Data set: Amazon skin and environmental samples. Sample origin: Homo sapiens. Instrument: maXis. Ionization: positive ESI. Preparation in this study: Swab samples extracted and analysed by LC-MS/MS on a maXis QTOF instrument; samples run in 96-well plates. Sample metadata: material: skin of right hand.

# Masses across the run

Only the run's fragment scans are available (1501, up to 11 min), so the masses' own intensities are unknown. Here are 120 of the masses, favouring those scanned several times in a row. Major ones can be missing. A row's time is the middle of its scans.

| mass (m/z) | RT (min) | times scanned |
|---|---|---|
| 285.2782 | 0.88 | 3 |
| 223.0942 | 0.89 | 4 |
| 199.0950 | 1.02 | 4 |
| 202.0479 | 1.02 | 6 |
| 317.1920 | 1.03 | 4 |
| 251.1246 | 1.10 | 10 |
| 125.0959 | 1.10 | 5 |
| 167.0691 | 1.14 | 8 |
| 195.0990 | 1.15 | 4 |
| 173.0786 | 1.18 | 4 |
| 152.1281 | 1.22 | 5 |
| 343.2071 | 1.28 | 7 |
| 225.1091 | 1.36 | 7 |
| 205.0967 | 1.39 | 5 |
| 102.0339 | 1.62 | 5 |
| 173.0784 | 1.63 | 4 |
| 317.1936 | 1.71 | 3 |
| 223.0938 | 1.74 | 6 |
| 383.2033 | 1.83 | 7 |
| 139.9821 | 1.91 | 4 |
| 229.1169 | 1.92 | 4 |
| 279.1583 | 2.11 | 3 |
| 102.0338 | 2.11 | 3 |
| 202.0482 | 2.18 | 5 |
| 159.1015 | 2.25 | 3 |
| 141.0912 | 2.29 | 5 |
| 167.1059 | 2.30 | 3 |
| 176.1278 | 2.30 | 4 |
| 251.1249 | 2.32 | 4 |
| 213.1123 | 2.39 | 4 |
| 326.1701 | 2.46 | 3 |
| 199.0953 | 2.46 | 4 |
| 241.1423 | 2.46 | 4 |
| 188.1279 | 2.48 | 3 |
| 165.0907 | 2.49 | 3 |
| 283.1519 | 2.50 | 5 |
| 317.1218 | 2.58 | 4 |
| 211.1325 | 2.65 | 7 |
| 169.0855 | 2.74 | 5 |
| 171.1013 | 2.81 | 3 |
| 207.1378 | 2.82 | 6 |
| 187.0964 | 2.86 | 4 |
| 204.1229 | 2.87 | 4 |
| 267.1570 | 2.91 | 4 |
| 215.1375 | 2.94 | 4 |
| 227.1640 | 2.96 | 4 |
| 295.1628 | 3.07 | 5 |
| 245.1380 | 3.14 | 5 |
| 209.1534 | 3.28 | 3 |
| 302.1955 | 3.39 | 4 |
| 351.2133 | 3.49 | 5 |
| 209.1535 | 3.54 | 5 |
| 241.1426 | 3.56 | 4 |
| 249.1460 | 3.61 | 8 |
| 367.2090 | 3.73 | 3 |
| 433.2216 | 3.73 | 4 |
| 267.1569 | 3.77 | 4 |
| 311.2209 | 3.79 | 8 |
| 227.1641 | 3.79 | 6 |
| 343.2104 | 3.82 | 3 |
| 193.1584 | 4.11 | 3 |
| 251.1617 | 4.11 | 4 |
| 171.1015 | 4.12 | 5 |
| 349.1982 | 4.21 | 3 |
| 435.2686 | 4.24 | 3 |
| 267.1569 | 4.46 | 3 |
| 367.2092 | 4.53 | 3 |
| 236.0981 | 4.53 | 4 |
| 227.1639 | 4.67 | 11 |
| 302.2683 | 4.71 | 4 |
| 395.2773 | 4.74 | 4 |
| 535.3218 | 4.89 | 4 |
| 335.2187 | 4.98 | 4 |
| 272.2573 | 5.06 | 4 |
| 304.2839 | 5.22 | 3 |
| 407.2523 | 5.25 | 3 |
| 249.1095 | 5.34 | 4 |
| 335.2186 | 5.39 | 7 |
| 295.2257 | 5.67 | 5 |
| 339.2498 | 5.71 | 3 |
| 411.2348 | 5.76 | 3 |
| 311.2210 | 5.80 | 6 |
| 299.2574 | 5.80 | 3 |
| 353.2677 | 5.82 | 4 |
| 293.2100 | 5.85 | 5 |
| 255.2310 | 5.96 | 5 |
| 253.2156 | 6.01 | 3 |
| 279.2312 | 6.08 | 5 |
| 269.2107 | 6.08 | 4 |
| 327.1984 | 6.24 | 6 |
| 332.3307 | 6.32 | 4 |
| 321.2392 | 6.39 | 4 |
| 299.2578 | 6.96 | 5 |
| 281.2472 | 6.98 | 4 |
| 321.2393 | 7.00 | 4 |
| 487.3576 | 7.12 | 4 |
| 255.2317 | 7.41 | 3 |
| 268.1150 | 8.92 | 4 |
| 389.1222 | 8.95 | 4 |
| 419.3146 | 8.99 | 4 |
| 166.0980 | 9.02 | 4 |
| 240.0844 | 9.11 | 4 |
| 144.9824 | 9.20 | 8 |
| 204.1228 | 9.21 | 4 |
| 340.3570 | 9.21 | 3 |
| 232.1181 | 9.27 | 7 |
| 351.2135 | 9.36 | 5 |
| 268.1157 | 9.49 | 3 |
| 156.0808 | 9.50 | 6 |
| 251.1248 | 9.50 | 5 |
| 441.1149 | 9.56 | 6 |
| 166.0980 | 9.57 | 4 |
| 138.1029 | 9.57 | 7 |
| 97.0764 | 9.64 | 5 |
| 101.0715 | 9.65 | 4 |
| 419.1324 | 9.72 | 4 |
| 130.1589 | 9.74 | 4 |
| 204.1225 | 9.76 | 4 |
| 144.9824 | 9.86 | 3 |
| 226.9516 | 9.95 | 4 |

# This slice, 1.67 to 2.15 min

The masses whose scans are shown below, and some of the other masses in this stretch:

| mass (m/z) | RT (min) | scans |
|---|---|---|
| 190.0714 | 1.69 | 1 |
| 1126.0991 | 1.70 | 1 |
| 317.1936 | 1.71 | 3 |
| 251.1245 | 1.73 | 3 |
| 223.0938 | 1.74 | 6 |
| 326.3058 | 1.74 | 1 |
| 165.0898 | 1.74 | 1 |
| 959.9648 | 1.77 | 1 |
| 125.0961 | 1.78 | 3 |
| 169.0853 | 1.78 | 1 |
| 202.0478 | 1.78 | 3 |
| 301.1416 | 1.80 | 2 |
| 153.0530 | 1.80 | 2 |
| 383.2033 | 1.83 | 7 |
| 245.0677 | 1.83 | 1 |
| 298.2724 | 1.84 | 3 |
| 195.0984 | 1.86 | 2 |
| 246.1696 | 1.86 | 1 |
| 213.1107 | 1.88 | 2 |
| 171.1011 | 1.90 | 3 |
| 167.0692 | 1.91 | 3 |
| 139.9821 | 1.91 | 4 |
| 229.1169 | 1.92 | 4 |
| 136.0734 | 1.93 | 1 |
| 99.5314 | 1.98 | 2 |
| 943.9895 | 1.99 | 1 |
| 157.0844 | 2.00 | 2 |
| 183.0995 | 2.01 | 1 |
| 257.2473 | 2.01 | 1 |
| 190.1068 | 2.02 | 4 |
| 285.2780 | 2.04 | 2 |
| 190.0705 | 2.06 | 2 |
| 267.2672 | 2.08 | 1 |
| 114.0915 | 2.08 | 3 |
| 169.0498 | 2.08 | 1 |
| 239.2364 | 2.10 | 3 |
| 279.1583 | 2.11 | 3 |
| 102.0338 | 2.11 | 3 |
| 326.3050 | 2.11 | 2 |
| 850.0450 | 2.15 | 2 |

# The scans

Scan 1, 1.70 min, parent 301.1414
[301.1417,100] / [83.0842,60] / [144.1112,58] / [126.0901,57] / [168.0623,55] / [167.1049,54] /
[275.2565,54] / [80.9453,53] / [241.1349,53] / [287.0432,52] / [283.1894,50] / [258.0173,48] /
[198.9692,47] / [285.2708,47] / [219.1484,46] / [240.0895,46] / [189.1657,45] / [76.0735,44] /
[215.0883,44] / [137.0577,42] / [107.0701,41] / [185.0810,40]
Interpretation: Best ion formula, uncertain: C16H22NaO4+. This scan alone may not settle the call. Much of the strong signal is not assigned to this ion.

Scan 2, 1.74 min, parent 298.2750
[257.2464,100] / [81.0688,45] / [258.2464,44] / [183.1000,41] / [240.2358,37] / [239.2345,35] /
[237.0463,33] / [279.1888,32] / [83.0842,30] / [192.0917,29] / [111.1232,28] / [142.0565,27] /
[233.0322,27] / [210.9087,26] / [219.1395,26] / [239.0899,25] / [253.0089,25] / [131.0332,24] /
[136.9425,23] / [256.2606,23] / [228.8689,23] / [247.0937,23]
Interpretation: Composition C18H36NO2+; not identified further. Much of the strong signal is not assigned to this ion.

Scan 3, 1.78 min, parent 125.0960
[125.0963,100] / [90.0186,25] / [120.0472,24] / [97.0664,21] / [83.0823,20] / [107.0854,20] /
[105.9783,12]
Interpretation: Composition C8H13O+; not identified further.

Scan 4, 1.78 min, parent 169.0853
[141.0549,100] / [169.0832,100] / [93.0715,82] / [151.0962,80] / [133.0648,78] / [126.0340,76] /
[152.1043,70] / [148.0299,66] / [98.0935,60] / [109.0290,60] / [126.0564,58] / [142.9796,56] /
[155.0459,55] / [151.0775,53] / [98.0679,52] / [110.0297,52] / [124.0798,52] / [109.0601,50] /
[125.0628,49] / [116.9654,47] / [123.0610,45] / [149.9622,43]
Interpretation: Composition C9H13O3+; not identified further. This scan alone may not settle the call. Much of the strong signal is not assigned to this ion.

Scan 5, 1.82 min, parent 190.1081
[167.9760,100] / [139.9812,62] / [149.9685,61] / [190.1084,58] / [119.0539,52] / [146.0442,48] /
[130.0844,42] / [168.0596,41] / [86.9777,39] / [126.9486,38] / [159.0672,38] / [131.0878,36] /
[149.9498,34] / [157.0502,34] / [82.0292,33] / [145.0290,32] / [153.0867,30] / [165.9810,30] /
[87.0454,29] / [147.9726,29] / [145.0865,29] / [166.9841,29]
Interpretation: Best ion formula, uncertain: C8H16NO4+. Much of the strong signal is not assigned to this ion.

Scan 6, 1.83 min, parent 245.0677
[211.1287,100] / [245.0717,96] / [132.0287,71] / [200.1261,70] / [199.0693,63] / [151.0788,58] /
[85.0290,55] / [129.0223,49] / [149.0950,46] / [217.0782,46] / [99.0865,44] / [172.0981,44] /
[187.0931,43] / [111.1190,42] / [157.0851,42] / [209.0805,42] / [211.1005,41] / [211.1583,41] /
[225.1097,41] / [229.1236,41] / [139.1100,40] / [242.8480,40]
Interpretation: Small ions: 85.0290 C4H5O2+.

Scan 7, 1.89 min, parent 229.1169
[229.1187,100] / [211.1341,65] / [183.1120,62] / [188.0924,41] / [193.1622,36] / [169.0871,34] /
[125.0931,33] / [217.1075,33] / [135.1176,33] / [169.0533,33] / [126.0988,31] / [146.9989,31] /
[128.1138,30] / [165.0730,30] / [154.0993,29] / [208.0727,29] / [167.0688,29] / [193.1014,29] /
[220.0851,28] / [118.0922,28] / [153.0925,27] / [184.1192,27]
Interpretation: Best ion formula, uncertain: C10H17N2O4+. The call may need more than this one scan. Much of the strong signal is not assigned to this ion.

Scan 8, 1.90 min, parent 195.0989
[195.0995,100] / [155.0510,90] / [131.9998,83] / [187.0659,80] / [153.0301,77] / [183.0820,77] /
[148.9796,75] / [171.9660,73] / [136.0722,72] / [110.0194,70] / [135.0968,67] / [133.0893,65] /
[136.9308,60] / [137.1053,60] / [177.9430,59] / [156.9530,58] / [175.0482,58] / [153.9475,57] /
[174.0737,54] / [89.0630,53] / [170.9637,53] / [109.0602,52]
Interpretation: Best ion formula, uncertain: C9H16NaO3+. This scan alone may not settle the call. Much of the strong signal is not assigned to this ion.

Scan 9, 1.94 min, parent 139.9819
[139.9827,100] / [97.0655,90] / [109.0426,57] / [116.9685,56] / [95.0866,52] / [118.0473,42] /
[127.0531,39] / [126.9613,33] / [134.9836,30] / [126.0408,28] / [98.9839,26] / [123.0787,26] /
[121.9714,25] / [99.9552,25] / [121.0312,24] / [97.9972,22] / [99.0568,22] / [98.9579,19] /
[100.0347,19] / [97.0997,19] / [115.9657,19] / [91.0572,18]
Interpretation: Mass differences fit H2O to 121.9714.

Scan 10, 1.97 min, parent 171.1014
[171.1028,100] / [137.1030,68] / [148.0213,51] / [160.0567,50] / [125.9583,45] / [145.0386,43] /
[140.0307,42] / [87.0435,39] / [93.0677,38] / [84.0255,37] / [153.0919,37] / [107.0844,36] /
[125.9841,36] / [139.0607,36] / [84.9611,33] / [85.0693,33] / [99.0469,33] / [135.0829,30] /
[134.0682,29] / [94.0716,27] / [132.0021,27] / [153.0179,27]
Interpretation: Best ion formula, uncertain: C9H15O3+. Much of the strong signal is not assigned to this ion.

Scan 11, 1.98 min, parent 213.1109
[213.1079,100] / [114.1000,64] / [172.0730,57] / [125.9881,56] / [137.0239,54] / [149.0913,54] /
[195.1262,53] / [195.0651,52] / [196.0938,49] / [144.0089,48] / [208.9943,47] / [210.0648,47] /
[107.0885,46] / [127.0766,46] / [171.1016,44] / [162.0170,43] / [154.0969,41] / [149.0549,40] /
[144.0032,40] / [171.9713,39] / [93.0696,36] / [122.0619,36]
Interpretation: Small ions: 154.0969 C7H12N3O+, 93.0696 C7H9+.

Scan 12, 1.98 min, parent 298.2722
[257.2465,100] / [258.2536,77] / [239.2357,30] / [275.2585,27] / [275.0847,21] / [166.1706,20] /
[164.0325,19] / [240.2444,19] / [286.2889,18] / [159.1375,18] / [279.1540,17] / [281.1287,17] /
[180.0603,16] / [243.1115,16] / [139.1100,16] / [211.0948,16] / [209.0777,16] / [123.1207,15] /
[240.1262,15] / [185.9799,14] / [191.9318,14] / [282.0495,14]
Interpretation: Best ion formula, uncertain: C18H36NO2+. This scan alone may not settle the call. Much of the strong signal is not assigned to this ion.

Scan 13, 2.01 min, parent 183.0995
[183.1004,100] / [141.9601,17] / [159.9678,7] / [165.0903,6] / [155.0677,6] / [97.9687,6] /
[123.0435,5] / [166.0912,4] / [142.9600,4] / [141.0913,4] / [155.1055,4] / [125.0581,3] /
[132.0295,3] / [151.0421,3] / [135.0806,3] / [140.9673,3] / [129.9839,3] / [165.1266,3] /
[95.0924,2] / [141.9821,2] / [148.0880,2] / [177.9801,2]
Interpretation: Best ion formula, uncertain: C6H11N6O+. This scan alone may not settle the call.

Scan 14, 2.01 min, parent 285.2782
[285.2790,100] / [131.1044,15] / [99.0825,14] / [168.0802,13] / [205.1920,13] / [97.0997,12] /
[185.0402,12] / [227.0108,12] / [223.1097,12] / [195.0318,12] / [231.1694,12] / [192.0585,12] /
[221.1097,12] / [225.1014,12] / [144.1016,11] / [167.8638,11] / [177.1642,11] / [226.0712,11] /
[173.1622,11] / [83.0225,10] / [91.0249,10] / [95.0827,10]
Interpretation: Best ion formula, uncertain: C18H37O2+. This scan alone may not settle the call. Much of the strong signal is not assigned to this ion.

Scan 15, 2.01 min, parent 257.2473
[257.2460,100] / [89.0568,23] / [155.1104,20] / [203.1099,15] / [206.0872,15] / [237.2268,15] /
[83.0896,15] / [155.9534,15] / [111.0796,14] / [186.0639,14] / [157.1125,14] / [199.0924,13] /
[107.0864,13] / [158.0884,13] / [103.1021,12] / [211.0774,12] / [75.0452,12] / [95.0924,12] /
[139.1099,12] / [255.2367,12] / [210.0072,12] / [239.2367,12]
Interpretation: Best ion formula, uncertain: C16H33O2+. Much of the strong signal is not assigned to this ion.

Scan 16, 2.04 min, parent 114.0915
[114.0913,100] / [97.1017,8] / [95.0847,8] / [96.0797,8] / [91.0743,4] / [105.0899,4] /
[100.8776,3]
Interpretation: Best ion formula, uncertain: C6H12NO+.

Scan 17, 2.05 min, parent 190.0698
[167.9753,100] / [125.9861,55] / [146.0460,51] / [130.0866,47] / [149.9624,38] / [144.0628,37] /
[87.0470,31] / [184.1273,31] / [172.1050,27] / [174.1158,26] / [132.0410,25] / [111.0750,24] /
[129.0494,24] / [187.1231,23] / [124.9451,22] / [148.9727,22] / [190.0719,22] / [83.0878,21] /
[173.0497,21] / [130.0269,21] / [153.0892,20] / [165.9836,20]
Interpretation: Small ions: 130.0866 C6H12NO2+.

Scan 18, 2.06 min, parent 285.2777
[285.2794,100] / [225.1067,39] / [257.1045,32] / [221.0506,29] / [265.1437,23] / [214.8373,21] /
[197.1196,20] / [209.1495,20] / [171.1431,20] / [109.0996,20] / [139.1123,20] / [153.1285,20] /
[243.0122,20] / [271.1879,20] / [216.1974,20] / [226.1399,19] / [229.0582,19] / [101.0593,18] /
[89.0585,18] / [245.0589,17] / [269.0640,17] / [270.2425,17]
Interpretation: Best ion formula, uncertain: C18H37O2+. This scan alone may not settle the call. Much of the strong signal is not assigned to this ion.

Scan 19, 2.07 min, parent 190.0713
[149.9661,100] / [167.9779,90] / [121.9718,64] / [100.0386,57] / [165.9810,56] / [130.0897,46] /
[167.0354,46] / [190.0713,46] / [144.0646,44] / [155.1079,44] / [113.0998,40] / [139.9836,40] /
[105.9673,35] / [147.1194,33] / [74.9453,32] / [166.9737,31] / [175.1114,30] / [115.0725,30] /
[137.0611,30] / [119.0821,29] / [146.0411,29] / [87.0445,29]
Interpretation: Best ion formula, uncertain: C7H12NO5+. Much of the strong signal is not assigned to this ion.

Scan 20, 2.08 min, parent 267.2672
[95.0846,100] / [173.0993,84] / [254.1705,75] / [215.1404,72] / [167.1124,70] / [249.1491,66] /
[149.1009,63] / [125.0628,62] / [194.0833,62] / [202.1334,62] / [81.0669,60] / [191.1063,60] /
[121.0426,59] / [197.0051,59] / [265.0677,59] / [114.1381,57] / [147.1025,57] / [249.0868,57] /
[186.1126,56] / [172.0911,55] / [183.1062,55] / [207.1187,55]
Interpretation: Best ion formula, uncertain: C18H35O+. This scan alone may not settle the call. Much of the strong signal is not assigned to this ion.

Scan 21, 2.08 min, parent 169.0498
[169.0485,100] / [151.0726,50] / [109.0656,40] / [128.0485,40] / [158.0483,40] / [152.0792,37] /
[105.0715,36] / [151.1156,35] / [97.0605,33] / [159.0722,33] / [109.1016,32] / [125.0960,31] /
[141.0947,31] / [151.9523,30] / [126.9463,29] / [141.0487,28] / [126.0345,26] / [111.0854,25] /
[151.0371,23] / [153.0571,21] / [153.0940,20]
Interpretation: Best ion formula, uncertain: C8H9O4+. Much of the strong signal is not assigned to this ion.

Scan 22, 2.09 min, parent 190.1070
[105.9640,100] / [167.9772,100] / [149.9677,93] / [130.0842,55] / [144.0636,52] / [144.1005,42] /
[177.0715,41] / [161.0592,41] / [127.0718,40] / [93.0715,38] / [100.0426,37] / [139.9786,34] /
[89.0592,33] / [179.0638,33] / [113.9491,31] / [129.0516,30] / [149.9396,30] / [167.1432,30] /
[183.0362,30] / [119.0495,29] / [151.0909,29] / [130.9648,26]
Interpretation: Best ion formula, uncertain: C8H16NO4+. This scan alone may not settle the call. Much of the strong signal is not assigned to this ion.

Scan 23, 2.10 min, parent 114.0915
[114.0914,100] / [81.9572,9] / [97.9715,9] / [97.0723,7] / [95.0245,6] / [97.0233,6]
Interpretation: Composition C6H12NO+; not identified further.

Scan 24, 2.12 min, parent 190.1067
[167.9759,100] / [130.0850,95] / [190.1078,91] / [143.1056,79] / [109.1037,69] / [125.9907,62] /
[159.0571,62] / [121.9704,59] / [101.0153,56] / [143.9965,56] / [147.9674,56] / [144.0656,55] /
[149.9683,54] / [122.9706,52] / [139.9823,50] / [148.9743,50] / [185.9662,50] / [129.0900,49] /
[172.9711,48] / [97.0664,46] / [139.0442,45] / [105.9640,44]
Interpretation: Best ion formula, uncertain: C8H16NO4+. This scan alone may not settle the call. Much of the strong signal is not assigned to this ion.

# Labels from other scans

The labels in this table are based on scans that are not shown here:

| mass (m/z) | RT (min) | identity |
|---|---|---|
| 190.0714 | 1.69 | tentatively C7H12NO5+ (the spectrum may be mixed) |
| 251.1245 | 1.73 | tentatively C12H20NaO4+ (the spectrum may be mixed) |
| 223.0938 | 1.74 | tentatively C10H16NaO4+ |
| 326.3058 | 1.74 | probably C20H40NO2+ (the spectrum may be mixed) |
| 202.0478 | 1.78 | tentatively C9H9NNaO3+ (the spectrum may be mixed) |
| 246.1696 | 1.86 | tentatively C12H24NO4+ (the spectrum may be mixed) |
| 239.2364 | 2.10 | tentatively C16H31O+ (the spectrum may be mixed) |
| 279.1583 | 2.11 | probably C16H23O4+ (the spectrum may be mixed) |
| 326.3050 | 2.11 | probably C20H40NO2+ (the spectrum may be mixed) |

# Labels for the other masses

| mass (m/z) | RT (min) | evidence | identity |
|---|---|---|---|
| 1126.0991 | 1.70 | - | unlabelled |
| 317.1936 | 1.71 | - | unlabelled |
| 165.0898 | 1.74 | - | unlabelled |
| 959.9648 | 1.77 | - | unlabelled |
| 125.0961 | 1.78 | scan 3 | probably C8H13O+ |
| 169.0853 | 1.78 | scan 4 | probably C9H13O3+ (the spectrum may be mixed) |
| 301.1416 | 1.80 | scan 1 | tentatively C16H22NaO4+ (the spectrum may be mixed) |
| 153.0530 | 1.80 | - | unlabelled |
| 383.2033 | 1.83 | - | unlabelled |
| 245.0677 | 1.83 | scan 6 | unlabelled |
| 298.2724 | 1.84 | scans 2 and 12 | probably C18H36NO2+ (the spectrum may be mixed) |
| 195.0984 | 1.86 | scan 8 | tentatively C9H16NaO3+ (the spectrum may be mixed) |
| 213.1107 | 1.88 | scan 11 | unlabelled |
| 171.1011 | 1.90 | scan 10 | tentatively C9H15O3+ (the spectrum may be mixed) |
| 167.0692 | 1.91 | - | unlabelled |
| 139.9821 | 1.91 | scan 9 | unlabelled |
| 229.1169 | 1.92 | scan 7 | tentatively C10H17N2O4+ (the spectrum may be mixed) |
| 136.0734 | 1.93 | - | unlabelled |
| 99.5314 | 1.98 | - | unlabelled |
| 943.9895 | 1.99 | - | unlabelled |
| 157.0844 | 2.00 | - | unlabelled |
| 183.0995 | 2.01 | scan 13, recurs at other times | tentatively C6H11N6O+ (perhaps background, or a peak's tail) |
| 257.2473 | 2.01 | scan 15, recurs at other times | tentatively C16H33O2+ (the spectrum may be mixed) (perhaps background, or a peak's tail) |
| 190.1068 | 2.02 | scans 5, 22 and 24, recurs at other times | tentatively C8H16NO4+ (the spectrum may be mixed) (perhaps background, or a peak's tail) |
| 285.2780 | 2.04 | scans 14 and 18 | tentatively C18H37O2+ (the spectrum may be mixed) |
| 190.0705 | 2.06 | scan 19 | tentatively C7H12NO5+ (the spectrum may be mixed) |
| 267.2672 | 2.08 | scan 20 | tentatively C18H35O+ (the spectrum may be mixed) |
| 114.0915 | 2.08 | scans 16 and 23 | tentatively C6H12NO+ |
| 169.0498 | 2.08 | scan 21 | tentatively C8H9O4+ (the spectrum may be mixed) |
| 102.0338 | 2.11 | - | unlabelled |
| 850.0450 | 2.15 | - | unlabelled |